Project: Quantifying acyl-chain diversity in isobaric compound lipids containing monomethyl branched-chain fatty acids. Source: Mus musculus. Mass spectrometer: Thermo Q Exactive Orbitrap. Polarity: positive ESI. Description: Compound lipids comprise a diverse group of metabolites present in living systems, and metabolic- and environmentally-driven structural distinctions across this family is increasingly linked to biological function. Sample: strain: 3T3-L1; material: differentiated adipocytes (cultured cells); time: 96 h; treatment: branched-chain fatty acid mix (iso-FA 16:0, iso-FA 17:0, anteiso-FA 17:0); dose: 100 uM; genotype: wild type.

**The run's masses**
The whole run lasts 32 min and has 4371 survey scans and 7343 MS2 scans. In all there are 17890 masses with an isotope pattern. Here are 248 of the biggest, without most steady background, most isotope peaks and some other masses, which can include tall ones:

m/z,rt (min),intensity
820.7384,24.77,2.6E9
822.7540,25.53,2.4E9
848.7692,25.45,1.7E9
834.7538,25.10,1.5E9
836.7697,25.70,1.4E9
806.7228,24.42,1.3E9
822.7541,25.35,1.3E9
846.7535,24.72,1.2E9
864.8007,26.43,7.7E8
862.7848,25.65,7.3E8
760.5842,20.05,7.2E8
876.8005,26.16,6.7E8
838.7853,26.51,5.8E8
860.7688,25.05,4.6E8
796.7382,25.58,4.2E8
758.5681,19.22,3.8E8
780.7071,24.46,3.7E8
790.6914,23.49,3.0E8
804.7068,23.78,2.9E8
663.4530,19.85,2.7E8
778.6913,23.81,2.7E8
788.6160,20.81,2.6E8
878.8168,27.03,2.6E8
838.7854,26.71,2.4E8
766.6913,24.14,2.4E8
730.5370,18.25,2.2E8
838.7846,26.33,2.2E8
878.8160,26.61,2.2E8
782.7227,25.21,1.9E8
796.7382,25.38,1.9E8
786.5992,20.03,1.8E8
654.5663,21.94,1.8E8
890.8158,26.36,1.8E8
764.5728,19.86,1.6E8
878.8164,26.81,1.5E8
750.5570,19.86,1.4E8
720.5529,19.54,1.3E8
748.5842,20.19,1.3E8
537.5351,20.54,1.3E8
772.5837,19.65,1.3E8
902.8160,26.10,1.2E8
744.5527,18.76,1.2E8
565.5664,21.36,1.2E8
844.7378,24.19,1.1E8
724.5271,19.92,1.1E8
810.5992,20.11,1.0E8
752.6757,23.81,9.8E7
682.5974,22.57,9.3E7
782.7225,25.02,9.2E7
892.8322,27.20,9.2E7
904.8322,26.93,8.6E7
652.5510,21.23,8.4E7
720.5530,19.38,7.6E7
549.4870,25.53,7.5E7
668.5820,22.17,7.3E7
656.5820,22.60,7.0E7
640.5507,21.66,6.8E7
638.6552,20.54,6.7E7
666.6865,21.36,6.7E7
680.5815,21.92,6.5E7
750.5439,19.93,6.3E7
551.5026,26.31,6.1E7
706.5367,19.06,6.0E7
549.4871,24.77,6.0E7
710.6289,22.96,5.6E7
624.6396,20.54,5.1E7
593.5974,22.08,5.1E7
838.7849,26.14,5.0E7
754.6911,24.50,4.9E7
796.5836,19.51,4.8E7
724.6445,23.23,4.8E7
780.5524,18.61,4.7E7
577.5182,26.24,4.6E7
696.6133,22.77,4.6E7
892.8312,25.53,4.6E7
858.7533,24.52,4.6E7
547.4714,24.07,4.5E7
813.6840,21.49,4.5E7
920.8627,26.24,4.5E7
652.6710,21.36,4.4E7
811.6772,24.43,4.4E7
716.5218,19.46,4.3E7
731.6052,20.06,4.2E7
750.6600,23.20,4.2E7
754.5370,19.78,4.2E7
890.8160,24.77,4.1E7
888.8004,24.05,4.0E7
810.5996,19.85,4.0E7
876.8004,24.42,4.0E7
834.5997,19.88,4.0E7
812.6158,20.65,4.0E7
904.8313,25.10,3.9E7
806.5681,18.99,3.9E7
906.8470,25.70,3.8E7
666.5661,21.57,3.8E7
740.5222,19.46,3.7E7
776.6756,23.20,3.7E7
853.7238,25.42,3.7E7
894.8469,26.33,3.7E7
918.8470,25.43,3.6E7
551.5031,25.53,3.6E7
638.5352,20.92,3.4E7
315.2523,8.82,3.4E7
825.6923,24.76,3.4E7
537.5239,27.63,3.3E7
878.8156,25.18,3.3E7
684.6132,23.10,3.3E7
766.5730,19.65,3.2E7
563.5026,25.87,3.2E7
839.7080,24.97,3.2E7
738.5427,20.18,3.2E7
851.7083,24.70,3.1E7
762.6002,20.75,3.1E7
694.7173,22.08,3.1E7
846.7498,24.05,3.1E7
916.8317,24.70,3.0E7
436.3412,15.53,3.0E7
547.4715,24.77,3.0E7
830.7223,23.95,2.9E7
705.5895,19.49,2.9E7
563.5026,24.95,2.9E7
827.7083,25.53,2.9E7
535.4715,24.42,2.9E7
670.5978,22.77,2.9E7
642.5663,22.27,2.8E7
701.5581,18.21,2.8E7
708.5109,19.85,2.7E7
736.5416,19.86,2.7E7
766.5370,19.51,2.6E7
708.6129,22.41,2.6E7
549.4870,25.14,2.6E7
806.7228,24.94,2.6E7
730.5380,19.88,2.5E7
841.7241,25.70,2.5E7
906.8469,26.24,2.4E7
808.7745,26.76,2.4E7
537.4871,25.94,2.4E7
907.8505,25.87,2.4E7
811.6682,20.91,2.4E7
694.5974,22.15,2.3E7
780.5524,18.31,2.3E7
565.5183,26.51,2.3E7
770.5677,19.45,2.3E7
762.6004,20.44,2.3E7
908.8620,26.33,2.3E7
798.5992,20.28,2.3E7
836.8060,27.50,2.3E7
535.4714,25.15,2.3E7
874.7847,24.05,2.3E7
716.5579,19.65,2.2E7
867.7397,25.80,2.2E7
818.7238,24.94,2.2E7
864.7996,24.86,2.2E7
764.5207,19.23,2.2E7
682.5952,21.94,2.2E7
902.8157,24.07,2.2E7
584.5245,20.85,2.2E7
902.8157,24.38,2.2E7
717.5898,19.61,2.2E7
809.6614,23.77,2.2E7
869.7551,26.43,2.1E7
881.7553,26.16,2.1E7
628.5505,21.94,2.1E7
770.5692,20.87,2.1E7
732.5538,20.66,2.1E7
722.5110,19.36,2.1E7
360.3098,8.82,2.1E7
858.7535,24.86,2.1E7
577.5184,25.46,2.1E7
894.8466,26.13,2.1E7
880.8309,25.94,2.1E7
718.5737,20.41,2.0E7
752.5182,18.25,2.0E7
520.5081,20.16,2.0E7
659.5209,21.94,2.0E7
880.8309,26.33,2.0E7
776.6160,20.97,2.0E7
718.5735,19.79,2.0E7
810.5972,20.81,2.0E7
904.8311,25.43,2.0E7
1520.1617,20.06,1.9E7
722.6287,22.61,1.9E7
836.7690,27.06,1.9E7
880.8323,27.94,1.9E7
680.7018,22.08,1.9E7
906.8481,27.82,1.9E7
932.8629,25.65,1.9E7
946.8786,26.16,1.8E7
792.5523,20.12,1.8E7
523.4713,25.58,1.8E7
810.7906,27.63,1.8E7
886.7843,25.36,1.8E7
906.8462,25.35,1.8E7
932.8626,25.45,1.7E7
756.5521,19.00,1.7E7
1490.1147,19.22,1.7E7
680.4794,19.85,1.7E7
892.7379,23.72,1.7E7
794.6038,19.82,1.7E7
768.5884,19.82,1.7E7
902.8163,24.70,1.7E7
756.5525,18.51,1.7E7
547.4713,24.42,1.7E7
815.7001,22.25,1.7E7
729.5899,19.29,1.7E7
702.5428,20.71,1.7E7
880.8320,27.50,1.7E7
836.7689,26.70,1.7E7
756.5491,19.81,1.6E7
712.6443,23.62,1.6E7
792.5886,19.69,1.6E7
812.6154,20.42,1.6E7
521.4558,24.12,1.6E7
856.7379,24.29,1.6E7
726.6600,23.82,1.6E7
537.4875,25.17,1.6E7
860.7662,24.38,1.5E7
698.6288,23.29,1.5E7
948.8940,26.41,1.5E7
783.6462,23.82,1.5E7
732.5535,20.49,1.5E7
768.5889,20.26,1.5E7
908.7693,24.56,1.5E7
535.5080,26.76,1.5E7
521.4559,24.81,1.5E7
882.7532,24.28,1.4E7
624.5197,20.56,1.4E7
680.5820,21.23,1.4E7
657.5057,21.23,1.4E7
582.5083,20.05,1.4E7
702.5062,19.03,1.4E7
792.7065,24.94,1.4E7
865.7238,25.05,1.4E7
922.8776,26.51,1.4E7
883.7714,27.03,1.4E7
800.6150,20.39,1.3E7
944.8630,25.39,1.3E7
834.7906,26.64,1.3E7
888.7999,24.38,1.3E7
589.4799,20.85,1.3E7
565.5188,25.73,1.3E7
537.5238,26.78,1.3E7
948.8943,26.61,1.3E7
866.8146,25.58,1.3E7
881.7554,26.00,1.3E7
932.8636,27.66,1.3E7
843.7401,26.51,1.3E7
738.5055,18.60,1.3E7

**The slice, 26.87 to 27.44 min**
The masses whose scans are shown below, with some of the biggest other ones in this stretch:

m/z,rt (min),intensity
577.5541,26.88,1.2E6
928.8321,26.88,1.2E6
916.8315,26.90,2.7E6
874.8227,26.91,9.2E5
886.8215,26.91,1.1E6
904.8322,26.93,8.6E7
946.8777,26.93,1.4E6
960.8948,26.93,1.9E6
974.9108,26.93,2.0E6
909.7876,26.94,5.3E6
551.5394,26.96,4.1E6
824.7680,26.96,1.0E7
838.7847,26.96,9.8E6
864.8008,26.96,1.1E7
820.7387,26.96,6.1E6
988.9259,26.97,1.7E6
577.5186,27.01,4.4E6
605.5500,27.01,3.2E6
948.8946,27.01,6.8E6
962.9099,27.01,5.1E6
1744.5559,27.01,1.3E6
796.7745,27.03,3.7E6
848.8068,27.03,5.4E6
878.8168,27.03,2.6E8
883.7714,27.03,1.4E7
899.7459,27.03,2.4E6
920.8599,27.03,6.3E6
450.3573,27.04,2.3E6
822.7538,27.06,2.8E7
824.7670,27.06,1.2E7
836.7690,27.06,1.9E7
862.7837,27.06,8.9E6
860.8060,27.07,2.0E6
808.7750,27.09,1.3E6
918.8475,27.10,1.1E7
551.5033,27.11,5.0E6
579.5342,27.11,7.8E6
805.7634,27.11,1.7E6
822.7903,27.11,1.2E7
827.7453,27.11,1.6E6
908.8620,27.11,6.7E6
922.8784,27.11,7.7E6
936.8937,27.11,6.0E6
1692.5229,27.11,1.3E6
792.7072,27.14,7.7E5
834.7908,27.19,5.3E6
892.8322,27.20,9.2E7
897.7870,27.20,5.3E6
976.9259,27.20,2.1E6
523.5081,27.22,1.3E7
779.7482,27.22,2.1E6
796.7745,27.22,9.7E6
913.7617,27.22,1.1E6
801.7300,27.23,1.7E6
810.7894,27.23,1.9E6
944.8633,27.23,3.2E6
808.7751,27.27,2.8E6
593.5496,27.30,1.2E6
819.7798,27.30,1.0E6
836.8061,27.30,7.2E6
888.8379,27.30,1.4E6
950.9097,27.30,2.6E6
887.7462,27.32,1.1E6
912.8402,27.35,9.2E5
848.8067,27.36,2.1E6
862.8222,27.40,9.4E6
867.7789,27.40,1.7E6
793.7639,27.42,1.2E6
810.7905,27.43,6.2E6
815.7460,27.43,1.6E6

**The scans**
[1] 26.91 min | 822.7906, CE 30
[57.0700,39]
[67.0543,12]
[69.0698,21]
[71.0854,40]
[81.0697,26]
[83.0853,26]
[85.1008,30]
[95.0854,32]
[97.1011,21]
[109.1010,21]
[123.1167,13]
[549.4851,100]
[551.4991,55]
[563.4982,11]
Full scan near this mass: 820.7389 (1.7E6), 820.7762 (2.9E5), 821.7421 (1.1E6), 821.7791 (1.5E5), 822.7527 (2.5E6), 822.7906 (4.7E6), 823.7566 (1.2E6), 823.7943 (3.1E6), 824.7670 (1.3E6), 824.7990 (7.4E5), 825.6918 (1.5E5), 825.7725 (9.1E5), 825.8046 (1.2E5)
Tentative composition C52H104NO5+.
Annotated peaks: m/z 57.0700 C4H9+ | m/z 67.0543 C5H7+ | m/z 69.0698 C5H9+ | m/z 71.0854 C5H11+ | m/z 81.0697 C6H9+ | m/z 83.0853 C6H11+ | m/z 85.1008 C6H13+ | m/z 95.0854 C7H11+ | m/z 97.1011 C7H13+ | m/z 109.1010 C8H13+ | m/z 123.1167 C9H15+

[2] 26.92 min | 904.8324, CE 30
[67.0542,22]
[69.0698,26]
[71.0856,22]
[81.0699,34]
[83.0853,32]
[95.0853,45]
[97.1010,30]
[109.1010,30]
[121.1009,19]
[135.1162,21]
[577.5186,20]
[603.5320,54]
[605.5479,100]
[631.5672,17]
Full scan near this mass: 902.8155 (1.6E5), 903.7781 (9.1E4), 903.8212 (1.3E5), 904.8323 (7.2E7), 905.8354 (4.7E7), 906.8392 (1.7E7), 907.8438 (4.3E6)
triacylglycerol; TG 54:2; C57H106O6; [M+NH4]+.
Annotated peaks: m/z 67.0542 C5H7+ | m/z 69.0698 C5H9+ | m/z 71.0856 C5H11+ | m/z 81.0699 C6H9+ | m/z 83.0853 C6H11+ | m/z 95.0853 C7H11+ | m/z 97.1010 C7H13+ | m/z 109.1010 C8H13+ | m/z 121.1009 C9H13+ | m/z 135.1162 C10H15+ | m/z 577.5186 C37H69O4+ | m/z 603.5320 C39H71O4+ | m/z 605.5479 C39H73O4+

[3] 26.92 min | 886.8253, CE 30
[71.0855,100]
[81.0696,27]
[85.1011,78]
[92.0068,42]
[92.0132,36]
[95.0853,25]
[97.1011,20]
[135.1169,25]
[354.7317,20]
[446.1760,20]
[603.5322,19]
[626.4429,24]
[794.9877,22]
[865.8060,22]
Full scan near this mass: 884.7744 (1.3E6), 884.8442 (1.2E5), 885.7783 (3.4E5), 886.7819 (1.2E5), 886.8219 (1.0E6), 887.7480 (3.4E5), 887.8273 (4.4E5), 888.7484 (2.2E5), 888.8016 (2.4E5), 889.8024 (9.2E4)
Fragments with one fitting formula: 135.1169 C10H15+, 97.1011 C7H13+, 95.0853 C7H11+, 85.1011 C6H13+, 81.0696 C6H9+, 71.0855 C5H11+. Formula: undetermined. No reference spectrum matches.

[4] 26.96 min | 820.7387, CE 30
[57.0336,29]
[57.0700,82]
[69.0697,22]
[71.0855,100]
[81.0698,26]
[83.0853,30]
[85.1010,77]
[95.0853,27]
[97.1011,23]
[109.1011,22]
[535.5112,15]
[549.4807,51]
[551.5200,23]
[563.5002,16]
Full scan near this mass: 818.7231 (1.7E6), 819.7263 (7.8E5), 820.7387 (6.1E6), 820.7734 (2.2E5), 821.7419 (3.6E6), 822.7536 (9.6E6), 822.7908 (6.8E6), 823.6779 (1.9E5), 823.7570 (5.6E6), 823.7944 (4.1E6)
Ion C51H98NO6+, likely [M+NH4]+ of C51H94O6; structure open. Likely class: Glycerolipids.
Annotated peaks: m/z 57.0336 C3H5O+ | m/z 57.0700 C4H9+ | m/z 69.0697 C5H9+ | m/z 71.0855 C5H11+ | m/z 81.0698 C6H9+ | m/z 83.0853 C6H11+ | m/z 85.1010 C6H13+ | m/z 95.0853 C7H11+ | m/z 97.1011 C7H13+ | m/z 109.1011 C8H13+ | m/z 563.5002 C36H67O4+

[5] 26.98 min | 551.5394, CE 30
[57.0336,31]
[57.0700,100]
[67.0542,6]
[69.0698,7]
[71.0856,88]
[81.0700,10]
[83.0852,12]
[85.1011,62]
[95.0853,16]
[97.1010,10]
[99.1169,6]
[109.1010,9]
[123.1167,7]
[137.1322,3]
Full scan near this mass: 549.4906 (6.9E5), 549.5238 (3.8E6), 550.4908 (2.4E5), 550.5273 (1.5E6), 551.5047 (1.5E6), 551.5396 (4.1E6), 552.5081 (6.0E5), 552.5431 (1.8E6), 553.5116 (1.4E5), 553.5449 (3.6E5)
Formula C36H70O3 ([M+H]+), rings plus double bonds: 2. No structure assigned.
Annotated peaks: m/z 57.0336 C3H5O+ | m/z 57.0700 C4H9+ | m/z 67.0542 C5H7+ | m/z 69.0698 C5H9+ | m/z 71.0856 C5H11+ | m/z 81.0700 C6H9+ | m/z 83.0852 C6H11+ | m/z 85.1011 C6H13+ | m/z 95.0853 C7H11+ | m/z 97.1010 C7H13+ | m/z 99.1169 C7H15+ | m/z 109.1010 C8H13+ | m/z 123.1167 C9H15+

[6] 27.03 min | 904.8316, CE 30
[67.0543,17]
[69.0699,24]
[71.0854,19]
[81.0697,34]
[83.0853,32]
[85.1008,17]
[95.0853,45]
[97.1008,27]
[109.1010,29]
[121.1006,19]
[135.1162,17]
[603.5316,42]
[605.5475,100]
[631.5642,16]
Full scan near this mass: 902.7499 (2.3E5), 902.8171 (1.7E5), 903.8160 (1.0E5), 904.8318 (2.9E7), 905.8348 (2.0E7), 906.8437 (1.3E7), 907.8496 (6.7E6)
[M+NH4]+ of TG 54:2, C57H106O6 (rule-based lipid annotation).
Annotated peaks: m/z 67.0543 C5H7+ | m/z 69.0699 C5H9+ | m/z 71.0854 C5H11+ | m/z 81.0697 C6H9+ | m/z 83.0853 C6H11+ | m/z 85.1008 C6H13+ | m/z 95.0853 C7H11+ | m/z 97.1008 C7H13+ | m/z 109.1010 C8H13+ | m/z 121.1006 C9H13+ | m/z 135.1162 C10H15+ | m/z 603.5316 C39H71O4+ | m/z 605.5475 C39H73O4+ | m/z 631.5642 C41H75O4+

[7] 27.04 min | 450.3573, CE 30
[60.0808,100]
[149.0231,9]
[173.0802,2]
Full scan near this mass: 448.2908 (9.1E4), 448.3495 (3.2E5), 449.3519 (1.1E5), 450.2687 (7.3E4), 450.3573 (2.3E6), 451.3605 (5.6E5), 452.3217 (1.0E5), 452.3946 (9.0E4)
The ion is C27H48NO4+.
Annotated peaks: m/z 60.0808 C3H10N+ | m/z 149.0231 C8H5O3+

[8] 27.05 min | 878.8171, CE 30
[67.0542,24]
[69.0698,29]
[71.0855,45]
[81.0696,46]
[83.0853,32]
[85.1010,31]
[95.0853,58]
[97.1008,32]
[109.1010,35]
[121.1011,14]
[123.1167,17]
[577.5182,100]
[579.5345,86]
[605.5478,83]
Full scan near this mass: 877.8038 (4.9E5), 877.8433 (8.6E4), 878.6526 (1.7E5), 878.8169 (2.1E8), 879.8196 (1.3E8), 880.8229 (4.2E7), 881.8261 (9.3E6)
triacylglycerol; TG 52:1; C55H104O6; [M+NH4]+.
Annotated peaks: m/z 67.0542 C5H7+ | m/z 69.0698 C5H9+ | m/z 71.0855 C5H11+ | m/z 81.0696 C6H9+ | m/z 83.0853 C6H11+ | m/z 85.1010 C6H13+ | m/z 95.0853 C7H11+ | m/z 97.1008 C7H13+ | m/z 109.1010 C8H13+ | m/z 121.1011 C9H13+ | m/z 123.1167 C9H15+ | m/z 577.5182 C37H69O4+ | m/z 579.5345 C37H71O4+ | m/z 605.5478 C39H73O4+

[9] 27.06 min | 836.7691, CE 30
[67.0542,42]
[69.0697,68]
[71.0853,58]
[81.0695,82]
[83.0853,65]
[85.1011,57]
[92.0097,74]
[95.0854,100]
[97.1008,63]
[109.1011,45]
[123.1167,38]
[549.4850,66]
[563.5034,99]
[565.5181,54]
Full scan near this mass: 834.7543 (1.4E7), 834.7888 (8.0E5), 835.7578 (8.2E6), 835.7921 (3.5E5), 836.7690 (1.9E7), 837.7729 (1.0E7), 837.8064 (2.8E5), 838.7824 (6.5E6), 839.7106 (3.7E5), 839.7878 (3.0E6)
Level 3: TG 49:1 | C52H98O6 | [M+NH4]+.
Annotated peaks: m/z 67.0542 C5H7+ | m/z 69.0697 C5H9+ | m/z 71.0853 C5H11+ | m/z 81.0695 C6H9+ | m/z 83.0853 C6H11+ | m/z 85.1011 C6H13+ | m/z 95.0854 C7H11+ | m/z 97.1008 C7H13+ | m/z 109.1011 C8H13+ | m/z 123.1167 C9H15+ | m/z 549.4850 C35H65O4+ | m/z 563.5034 C36H67O4+ | m/z 565.5181 C36H69O4+

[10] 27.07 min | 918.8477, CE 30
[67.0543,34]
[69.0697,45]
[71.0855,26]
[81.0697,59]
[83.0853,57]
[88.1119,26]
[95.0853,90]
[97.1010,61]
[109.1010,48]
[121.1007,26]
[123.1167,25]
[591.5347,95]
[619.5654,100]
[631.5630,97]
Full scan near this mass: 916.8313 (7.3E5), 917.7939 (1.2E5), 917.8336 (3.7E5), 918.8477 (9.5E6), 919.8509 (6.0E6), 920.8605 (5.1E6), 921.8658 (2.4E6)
The ion is C58H112NO6+. Likely class: Glycerolipids.
Annotated peaks: m/z 67.0543 C5H7+ | m/z 69.0697 C5H9+ | m/z 71.0855 C5H11+ | m/z 81.0697 C6H9+ | m/z 83.0853 C6H11+ | m/z 95.0853 C7H11+ | m/z 97.1010 C7H13+ | m/z 109.1010 C8H13+ | m/z 121.1007 C9H13+ | m/z 123.1167 C9H15+ | m/z 591.5347 C38H71O4+ | m/z 619.5654 C40H75O4+ | m/z 631.5630 C41H75O4+

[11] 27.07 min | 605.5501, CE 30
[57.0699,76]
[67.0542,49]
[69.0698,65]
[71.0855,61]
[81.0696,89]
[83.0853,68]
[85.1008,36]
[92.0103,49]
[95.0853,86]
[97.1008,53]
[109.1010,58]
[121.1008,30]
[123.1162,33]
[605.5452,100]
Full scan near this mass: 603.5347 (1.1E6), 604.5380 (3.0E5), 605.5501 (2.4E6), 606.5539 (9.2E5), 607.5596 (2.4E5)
Appears at about the same time as scan 8, whose fragments include this mass, so it may be a piece formed before the scan. From this scan alone: The ion is C39H73O4+. Likely class: Glycerolipids.
Annotated peaks: m/z 57.0699 C4H9+ | m/z 67.0542 C5H7+ | m/z 69.0698 C5H9+ | m/z 71.0855 C5H11+ | m/z 81.0696 C6H9+ | m/z 83.0853 C6H11+ | m/z 85.1008 C6H13+ | m/z 95.0853 C7H11+ | m/z 97.1008 C7H13+ | m/z 109.1010 C8H13+ | m/z 121.1008 C9H13+ | m/z 123.1162 C9H15+ | m/z 605.5452 precursor

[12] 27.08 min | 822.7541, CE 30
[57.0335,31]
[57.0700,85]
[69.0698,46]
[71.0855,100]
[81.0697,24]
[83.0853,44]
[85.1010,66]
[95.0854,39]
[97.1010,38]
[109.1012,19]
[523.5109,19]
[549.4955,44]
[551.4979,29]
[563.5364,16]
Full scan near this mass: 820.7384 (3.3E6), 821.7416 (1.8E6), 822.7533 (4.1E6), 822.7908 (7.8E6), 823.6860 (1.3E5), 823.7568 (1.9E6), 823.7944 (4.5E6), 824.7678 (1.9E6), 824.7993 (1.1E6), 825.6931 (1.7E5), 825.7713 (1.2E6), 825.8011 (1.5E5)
Tentative composition C51H100NO6+.
Annotated peaks: m/z 57.0335 C3H5O+ | m/z 57.0700 C4H9+ | m/z 69.0698 C5H9+ | m/z 71.0855 C5H11+ | m/z 81.0697 C6H9+ | m/z 83.0853 C6H11+ | m/z 85.1010 C6H13+ | m/z 95.0854 C7H11+ | m/z 97.1010 C7H13+ | m/z 109.1012 C8H13+ | m/z 563.5364 C37H71O3+

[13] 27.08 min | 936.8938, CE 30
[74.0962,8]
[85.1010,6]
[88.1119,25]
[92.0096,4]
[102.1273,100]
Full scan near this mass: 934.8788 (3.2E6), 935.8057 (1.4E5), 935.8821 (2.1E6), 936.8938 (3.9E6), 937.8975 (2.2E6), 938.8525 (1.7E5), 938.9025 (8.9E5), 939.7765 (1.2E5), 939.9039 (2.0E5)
The ion is C59H118NO6+. Likely class: Glycerolipids.
Annotated peaks: m/z 85.1010 C6H13+

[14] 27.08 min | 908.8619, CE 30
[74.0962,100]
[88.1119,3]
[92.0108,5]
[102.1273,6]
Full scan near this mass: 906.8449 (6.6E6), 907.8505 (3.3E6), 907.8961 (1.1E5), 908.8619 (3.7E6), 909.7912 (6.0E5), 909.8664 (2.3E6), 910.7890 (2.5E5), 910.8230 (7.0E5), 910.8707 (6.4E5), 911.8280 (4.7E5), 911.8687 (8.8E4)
The ion is C57H114NO6+. Likely class: Glycerolipids.

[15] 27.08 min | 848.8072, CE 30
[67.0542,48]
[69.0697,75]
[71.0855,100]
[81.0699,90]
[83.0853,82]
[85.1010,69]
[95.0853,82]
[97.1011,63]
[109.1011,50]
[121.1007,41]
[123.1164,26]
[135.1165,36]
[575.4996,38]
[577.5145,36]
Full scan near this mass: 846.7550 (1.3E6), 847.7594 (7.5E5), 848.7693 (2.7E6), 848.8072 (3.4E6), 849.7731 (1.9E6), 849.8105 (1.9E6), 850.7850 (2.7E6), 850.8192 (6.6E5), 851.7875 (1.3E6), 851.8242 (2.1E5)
The ion is C54H106NO5+. Another ion of the same compound would help confirm this.
Annotated peaks: m/z 67.0542 C5H7+ | m/z 69.0697 C5H9+ | m/z 71.0855 C5H11+ | m/z 81.0699 C6H9+ | m/z 83.0853 C6H11+ | m/z 85.1010 C6H13+ | m/z 95.0853 C7H11+ | m/z 97.1011 C7H13+ | m/z 109.1011 C8H13+ | m/z 121.1007 C9H13+ | m/z 123.1164 C9H15+ | m/z 135.1165 C10H15+

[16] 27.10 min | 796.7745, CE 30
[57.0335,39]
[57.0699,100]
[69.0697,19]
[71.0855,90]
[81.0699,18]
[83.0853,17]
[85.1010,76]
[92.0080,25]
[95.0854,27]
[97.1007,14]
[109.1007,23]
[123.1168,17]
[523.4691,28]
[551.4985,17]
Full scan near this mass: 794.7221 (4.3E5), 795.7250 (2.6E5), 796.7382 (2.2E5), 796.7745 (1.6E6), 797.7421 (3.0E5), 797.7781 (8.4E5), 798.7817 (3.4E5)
Ion C50H102NO5+, likely [M+NH4]+ of C50H98O5; structure open. Likely class: Glycerolipids.
Annotated peaks: m/z 57.0335 C3H5O+ | m/z 57.0699 C4H9+ | m/z 69.0697 C5H9+ | m/z 71.0855 C5H11+ | m/z 81.0699 C6H9+ | m/z 83.0853 C6H11+ | m/z 85.1010 C6H13+ | m/z 95.0854 C7H11+ | m/z 97.1007 C7H13+ | m/z 109.1007 C8H13+ | m/z 123.1168 C9H15+

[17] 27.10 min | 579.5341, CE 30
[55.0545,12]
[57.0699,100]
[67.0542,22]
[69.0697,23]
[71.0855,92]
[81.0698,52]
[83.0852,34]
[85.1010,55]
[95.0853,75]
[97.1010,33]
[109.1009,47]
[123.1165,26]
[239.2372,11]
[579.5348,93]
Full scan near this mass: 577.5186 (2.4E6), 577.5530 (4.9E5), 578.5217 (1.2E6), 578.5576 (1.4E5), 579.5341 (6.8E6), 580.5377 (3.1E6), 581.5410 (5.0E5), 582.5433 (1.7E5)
The ion is C37H71O4+. Likely class: Glycerolipids.
Annotated peaks: m/z 55.0545 C4H7+ | m/z 57.0699 C4H9+ | m/z 67.0542 C5H7+ | m/z 69.0697 C5H9+ | m/z 71.0855 C5H11+ | m/z 81.0698 C6H9+ | m/z 83.0852 C6H11+ | m/z 85.1010 C6H13+ | m/z 95.0853 C7H11+ | m/z 97.1010 C7H13+ | m/z 109.1009 C8H13+ | m/z 123.1165 C9H15+ | m/z 239.2372 C16H31O+ | m/z 579.5348 precursor

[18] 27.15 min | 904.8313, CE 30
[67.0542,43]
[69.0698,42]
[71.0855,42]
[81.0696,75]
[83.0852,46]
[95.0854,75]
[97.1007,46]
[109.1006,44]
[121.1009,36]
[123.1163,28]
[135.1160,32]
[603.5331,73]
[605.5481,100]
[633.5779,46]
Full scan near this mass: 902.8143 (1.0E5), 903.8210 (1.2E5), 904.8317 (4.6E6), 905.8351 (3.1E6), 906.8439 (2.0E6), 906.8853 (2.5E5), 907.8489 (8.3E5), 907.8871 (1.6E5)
The ion is C57H110NO6+. Likely class: Glycerolipids.
Annotated peaks: m/z 67.0542 C5H7+ | m/z 69.0698 C5H9+ | m/z 71.0855 C5H11+ | m/z 81.0696 C6H9+ | m/z 83.0852 C6H11+ | m/z 95.0854 C7H11+ | m/z 97.1007 C7H13+ | m/z 109.1006 C8H13+ | m/z 121.1009 C9H13+ | m/z 123.1163 C9H15+ | m/z 135.1160 C10H15+ | m/z 603.5331 C39H71O4+ | m/z 605.5481 C39H73O4+ | m/z 633.5779 C41H77O4+

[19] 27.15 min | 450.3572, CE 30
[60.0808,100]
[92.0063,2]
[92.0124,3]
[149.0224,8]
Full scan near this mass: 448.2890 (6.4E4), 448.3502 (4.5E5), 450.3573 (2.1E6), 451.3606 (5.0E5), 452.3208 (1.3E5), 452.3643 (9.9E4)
The ion is C27H48NO4+.
Annotated peaks: m/z 60.0808 C3H10N+ | m/z 149.0224 C8H5O3+

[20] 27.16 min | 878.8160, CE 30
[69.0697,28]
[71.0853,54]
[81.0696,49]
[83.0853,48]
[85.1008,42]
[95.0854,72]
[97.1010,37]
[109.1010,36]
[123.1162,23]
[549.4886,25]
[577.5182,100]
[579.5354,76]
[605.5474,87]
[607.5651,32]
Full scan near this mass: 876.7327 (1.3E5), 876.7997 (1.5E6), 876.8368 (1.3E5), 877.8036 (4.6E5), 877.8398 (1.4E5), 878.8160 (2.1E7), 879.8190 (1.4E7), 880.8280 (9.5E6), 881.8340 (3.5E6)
The ion is C55H108NO6+. Likely class: Glycerolipids.
Annotated peaks: m/z 69.0697 C5H9+ | m/z 71.0853 C5H11+ | m/z 81.0696 C6H9+ | m/z 83.0853 C6H11+ | m/z 85.1008 C6H13+ | m/z 95.0854 C7H11+ | m/z 97.1010 C7H13+ | m/z 109.1010 C8H13+ | m/z 123.1162 C9H15+ | m/z 577.5182 C37H69O4+ | m/z 605.5474 C39H73O4+ | m/z 607.5651 C39H75O4+

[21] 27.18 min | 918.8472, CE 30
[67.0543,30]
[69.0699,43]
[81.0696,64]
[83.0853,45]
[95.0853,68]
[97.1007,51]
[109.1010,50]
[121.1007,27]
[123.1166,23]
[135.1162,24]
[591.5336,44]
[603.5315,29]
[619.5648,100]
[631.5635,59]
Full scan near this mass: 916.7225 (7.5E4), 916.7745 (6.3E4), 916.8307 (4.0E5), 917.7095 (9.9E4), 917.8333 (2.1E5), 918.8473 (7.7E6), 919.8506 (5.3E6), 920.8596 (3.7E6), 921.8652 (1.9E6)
The ion is C58H112NO6+. Likely class: Glycerolipids.
Annotated peaks: m/z 67.0543 C5H7+ | m/z 69.0699 C5H9+ | m/z 81.0696 C6H9+ | m/z 83.0853 C6H11+ | m/z 95.0853 C7H11+ | m/z 97.1007 C7H13+ | m/z 109.1010 C8H13+ | m/z 121.1007 C9H13+ | m/z 123.1166 C9H15+ | m/z 135.1162 C10H15+ | m/z 591.5336 C38H71O4+ | m/z 603.5315 C39H71O4+ | m/z 619.5648 C40H75O4+ | m/z 631.5635 C41H75O4+

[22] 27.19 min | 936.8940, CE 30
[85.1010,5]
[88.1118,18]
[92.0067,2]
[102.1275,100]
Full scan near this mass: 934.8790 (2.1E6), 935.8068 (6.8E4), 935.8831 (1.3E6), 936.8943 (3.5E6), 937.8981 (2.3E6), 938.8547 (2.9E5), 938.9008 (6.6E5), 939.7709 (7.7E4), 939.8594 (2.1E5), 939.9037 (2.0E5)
The ion is C59H118NO6+. Likely class: Glycerolipids.
Annotated peaks: m/z 85.1010 C6H13+

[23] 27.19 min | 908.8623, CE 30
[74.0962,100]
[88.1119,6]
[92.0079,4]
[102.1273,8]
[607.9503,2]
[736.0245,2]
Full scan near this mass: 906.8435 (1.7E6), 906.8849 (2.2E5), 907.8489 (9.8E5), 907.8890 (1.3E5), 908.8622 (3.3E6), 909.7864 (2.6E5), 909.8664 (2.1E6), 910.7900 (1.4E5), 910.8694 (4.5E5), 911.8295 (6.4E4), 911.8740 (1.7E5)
The ion is C57H114NO6+. Likely class: Glycerolipids.

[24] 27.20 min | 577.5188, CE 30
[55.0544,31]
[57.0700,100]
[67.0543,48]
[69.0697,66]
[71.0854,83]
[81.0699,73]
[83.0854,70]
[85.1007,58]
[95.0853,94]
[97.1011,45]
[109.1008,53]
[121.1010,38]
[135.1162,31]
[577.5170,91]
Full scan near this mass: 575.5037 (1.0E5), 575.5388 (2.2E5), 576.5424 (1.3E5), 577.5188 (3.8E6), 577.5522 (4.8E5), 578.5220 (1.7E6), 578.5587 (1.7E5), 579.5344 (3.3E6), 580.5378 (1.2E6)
The ion is C37H69O4+. Likely class: Glycerolipids.
Annotated peaks: m/z 55.0544 C4H7+ | m/z 57.0700 C4H9+ | m/z 67.0543 C5H7+ | m/z 69.0697 C5H9+ | m/z 71.0854 C5H11+ | m/z 81.0699 C6H9+ | m/z 83.0854 C6H11+ | m/z 85.1007 C6H13+ | m/z 95.0853 C7H11+ | m/z 97.1011 C7H13+ | m/z 109.1008 C8H13+ | m/z 121.1010 C9H13+ | m/z 135.1162 C10H15+ | m/z 577.5170 precursor

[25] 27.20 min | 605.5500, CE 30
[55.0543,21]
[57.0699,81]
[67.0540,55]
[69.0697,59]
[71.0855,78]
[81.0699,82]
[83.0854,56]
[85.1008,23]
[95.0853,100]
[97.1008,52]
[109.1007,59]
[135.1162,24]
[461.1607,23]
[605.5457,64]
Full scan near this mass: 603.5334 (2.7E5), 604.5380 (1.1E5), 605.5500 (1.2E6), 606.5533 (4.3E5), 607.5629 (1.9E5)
Elutes with scan 8, whose fragments include this mass, so it may be a piece formed before the scan. Going by this scan only: The ion is C39H73O4+. Likely class: Glycerolipids.
Annotated peaks: m/z 55.0543 C4H7+ | m/z 57.0699 C4H9+ | m/z 67.0540 C5H7+ | m/z 69.0697 C5H9+ | m/z 71.0855 C5H11+ | m/z 81.0699 C6H9+ | m/z 83.0854 C6H11+ | m/z 85.1008 C6H13+ | m/z 95.0853 C7H11+ | m/z 97.1008 C7H13+ | m/z 109.1007 C8H13+ | m/z 135.1162 C10H15+ | m/z 605.5457 precursor

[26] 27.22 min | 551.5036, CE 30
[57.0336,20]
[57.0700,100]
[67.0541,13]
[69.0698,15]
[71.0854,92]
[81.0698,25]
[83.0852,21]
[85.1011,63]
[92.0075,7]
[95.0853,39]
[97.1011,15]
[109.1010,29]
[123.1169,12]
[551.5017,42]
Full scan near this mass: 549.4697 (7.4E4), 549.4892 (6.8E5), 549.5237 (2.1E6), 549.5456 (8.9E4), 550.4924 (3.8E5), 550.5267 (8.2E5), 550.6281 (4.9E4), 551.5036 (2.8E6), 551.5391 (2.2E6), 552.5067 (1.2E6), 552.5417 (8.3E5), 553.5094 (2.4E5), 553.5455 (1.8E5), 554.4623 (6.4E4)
The ion is C35H67O4+. Likely class: Glycerolipids.
Annotated peaks: m/z 57.0336 C3H5O+ | m/z 57.0700 C4H9+ | m/z 67.0541 C5H7+ | m/z 69.0698 C5H9+ | m/z 71.0854 C5H11+ | m/z 81.0698 C6H9+ | m/z 83.0852 C6H11+ | m/z 85.1011 C6H13+ | m/z 95.0853 C7H11+ | m/z 97.1011 C7H13+ | m/z 109.1010 C8H13+ | m/z 123.1169 C9H15+ | m/z 551.5017 precursor

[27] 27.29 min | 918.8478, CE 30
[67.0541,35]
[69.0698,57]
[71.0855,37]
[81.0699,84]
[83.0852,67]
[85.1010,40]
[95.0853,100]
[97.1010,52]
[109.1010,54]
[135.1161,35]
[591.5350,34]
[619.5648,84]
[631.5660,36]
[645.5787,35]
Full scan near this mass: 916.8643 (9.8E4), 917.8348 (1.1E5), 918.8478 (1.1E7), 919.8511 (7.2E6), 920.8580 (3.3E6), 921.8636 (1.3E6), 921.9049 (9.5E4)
triacylglycerol; TG 55:2; C58H108O6; [M+NH4]+.
Annotated peaks: m/z 67.0541 C5H7+ | m/z 69.0698 C5H9+ | m/z 71.0855 C5H11+ | m/z 81.0699 C6H9+ | m/z 83.0852 C6H11+ | m/z 85.1010 C6H13+ | m/z 95.0853 C7H11+ | m/z 97.1010 C7H13+ | m/z 109.1010 C8H13+ | m/z 135.1161 C10H15+ | m/z 591.5350 C38H71O4+ | m/z 619.5648 C40H75O4+ | m/z 631.5660 C41H75O4+ | m/z 645.5787 C42H77O4+

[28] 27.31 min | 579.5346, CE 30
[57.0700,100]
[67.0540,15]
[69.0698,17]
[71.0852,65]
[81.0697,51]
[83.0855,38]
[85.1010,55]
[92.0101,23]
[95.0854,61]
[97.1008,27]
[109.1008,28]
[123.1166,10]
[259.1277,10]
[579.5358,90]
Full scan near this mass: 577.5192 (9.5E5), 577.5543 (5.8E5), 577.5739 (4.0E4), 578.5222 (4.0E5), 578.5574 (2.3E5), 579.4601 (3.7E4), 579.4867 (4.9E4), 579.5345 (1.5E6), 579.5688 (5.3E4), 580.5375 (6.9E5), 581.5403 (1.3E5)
The ion is C37H71O4+. Likely class: Glycerolipids.
Annotated peaks: m/z 57.0700 C4H9+ | m/z 67.0540 C5H7+ | m/z 69.0698 C5H9+ | m/z 71.0852 C5H11+ | m/z 81.0697 C6H9+ | m/z 83.0855 C6H11+ | m/z 85.1010 C6H13+ | m/z 95.0854 C7H11+ | m/z 97.1008 C7H13+ | m/z 109.1008 C8H13+ | m/z 123.1166 C9H15+ | m/z 579.5358 precursor

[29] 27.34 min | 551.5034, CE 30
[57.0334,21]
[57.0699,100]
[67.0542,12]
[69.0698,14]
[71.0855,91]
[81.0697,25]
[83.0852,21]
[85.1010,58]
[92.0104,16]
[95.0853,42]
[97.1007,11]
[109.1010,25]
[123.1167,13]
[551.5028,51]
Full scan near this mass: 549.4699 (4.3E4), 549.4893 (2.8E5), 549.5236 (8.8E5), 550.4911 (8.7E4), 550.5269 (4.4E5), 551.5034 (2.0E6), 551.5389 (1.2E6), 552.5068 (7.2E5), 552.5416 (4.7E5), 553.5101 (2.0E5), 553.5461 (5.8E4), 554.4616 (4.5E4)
The ion is C35H67O4+. Likely class: Glycerolipids.
Annotated peaks: m/z 57.0334 C3H5O+ | m/z 57.0699 C4H9+ | m/z 67.0542 C5H7+ | m/z 69.0698 C5H9+ | m/z 71.0855 C5H11+ | m/z 81.0697 C6H9+ | m/z 83.0852 C6H11+ | m/z 85.1010 C6H13+ | m/z 95.0853 C7H11+ | m/z 97.1007 C7H13+ | m/z 109.1010 C8H13+ | m/z 123.1167 C9H15+ | m/z 551.5028 precursor

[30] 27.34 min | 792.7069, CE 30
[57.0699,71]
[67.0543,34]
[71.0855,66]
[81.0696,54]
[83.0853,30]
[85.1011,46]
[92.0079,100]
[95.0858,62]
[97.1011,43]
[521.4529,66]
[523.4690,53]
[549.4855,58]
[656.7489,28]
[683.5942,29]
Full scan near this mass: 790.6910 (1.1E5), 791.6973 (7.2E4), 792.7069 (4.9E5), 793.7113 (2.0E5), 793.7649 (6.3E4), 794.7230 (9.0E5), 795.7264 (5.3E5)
Tentative composition C49H94NO6+.
Annotated peaks: m/z 57.0699 C4H9+ | m/z 67.0543 C5H7+ | m/z 71.0855 C5H11+ | m/z 81.0696 C6H9+ | m/z 83.0853 C6H11+ | m/z 85.1011 C6H13+ | m/z 95.0858 C7H11+ | m/z 97.1011 C7H13+ | m/z 523.4690 C33H63O4+ | m/z 549.4855 C35H65O4+

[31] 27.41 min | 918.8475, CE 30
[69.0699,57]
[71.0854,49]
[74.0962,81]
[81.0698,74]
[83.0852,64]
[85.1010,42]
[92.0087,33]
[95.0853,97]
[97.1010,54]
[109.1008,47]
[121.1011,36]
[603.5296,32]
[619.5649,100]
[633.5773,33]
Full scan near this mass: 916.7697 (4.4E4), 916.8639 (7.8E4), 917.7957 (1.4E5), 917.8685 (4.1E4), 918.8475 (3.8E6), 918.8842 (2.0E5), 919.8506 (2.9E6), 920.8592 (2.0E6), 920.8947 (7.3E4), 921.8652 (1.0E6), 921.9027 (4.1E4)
The ion is C58H112NO6+. Likely class: Glycerolipids.
Annotated peaks: m/z 69.0699 C5H9+ | m/z 71.0854 C5H11+ | m/z 81.0698 C6H9+ | m/z 83.0852 C6H11+ | m/z 85.1010 C6H13+ | m/z 95.0853 C7H11+ | m/z 97.1010 C7H13+ | m/z 109.1008 C8H13+ | m/z 121.1011 C9H13+ | m/z 619.5649 C40H75O4+

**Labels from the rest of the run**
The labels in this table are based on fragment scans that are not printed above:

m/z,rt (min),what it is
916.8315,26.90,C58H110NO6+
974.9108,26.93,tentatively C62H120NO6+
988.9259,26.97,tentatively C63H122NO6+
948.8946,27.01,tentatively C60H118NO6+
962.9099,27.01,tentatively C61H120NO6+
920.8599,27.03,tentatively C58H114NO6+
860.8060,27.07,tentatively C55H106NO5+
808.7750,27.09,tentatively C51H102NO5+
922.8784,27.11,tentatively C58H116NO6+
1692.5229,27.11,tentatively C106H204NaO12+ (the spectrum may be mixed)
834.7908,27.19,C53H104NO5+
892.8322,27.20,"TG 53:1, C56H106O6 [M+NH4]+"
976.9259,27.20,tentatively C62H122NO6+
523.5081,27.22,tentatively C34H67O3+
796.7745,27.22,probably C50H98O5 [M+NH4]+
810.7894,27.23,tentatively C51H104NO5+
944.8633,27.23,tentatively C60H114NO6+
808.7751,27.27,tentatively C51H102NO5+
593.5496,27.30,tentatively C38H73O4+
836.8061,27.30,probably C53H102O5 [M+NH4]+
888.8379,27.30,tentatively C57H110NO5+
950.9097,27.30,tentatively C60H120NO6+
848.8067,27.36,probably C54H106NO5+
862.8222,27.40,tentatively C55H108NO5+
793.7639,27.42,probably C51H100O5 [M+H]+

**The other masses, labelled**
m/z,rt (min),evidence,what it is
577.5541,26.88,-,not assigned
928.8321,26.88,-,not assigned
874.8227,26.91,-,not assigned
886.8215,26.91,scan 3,not assigned
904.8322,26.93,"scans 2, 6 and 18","TG 54:2, C57H106O6 [M+NH4]+"
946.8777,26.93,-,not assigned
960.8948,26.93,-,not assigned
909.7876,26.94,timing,probably [M+Na]+ of the molecule that gives 904.8322 (TG 54:2)
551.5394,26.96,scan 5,probably C36H70O3 [M+H]+
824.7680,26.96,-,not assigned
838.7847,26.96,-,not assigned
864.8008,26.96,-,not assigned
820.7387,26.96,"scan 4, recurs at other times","probably C51H94O6 [M+NH4]+ (perhaps background, or a peak's tail)"
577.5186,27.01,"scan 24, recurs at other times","C37H69O4+ (perhaps background, or a peak's tail)"
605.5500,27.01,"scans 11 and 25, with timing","C39H73O4+, probably an in-source fragment of the molecule that gives 878.8168 (TG 52:1)"
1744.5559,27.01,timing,probably [2M+Na]+ of the molecule that gives 878.8168 (TG 52:1)
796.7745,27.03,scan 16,probably C50H98O5 [M+NH4]+
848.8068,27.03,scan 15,probably C54H106NO5+
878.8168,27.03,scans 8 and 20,"TG 52:1, C55H104O6 [M+NH4]+"
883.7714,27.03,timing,probably [M+Na]+ of the molecule that gives 878.8168 (TG 52:1)
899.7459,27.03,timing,probably [M+K]+ of the molecule that gives 878.8168 (TG 52:1)
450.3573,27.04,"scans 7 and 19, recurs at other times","C27H48NO4+ (perhaps background, or a peak's tail)"
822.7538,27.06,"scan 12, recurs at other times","tentatively C51H100NO6+ (perhaps background, or a peak's tail)"
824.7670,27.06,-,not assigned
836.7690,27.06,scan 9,"TG 49:1, C52H98O6 [M+NH4]+"
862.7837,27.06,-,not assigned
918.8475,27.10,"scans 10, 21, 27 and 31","TG 55:2, C58H108O6 [M+NH4]+"
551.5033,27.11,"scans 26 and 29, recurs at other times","C35H67O4+ (perhaps background, or a peak's tail)"
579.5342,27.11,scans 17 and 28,C37H71O4+
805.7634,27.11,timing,probably [M+H]+ of the molecule that gives 822.7903 (tentatively C52H100O5)
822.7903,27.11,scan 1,"tentatively C52H104NO5+, which with 805.7634 and 827.7453 fits [M+NH4]+ of C52H100O5"
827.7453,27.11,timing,probably [M+Na]+ of the molecule that gives 822.7903 (tentatively C52H100O5)
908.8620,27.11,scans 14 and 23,C57H114NO6+
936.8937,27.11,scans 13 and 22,C59H118NO6+
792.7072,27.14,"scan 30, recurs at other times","tentatively C49H94NO6+ (perhaps background, or a peak's tail)"
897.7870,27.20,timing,probably [M+Na]+ of the molecule that gives 892.8322 (TG 53:1)
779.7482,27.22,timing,probably [M+H]+ of the molecule that gives 796.7745 (C50H98O5)
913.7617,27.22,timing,probably [M+K]+ of the molecule that gives 892.8322 (TG 53:1)
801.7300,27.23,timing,probably [M+Na]+ of the molecule that gives 796.7745 (C50H98O5)
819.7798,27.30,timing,probably [M+H]+ of the molecule that gives 836.8061 (C53H102O5)
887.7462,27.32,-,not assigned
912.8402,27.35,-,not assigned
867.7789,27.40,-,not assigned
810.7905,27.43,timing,probably [M+NH4]+ of the molecule that gives 793.7639 (C51H100O5)
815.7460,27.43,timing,probably [M+Na]+ of the molecule that gives 793.7639 (C51H100O5)

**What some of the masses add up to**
- At 26.93 min, 2 masses probably come from one molecule, TG 54:2 (C57H106O6): 904.8322 [M+NH4]+ and 909.7876 [M+Na]+.
- At 27.03 min, 5 masses probably come from one molecule, TG 52:1 (C55H104O6): 878.8168 [M+NH4]+, 883.7714 [M+Na]+, 899.7459 [M+K]+, 1744.5559 [2M+Na]+ and 605.5500 fragment.
- At 27.11 min, 3 masses probably come from one molecule, C52H100O5: 822.7903 [M+NH4]+, 805.7634 [M+H]+ and 827.7453 [M+Na]+.
- At 27.20 min, 3 masses probably come from one molecule, TG 53:1 (C56H106O6): 892.8322 [M+NH4]+, 897.7870 [M+Na]+ and 913.7617 [M+K]+.
- At 27.22 min, 3 masses probably come from one molecule, C50H98O5: 796.7745 [M+NH4]+, 779.7482 [M+H]+ and 801.7300 [M+Na]+.
- At 27.30 min, 2 masses probably come from one molecule, C53H102O5: 836.8061 [M+NH4]+ and 819.7798 [M+H]+.
- At 27.42 min, 3 masses probably come from one molecule, C51H100O5: 793.7639 [M+H]+, 815.7460 [M+Na]+ and 810.7905 [M+NH4]+.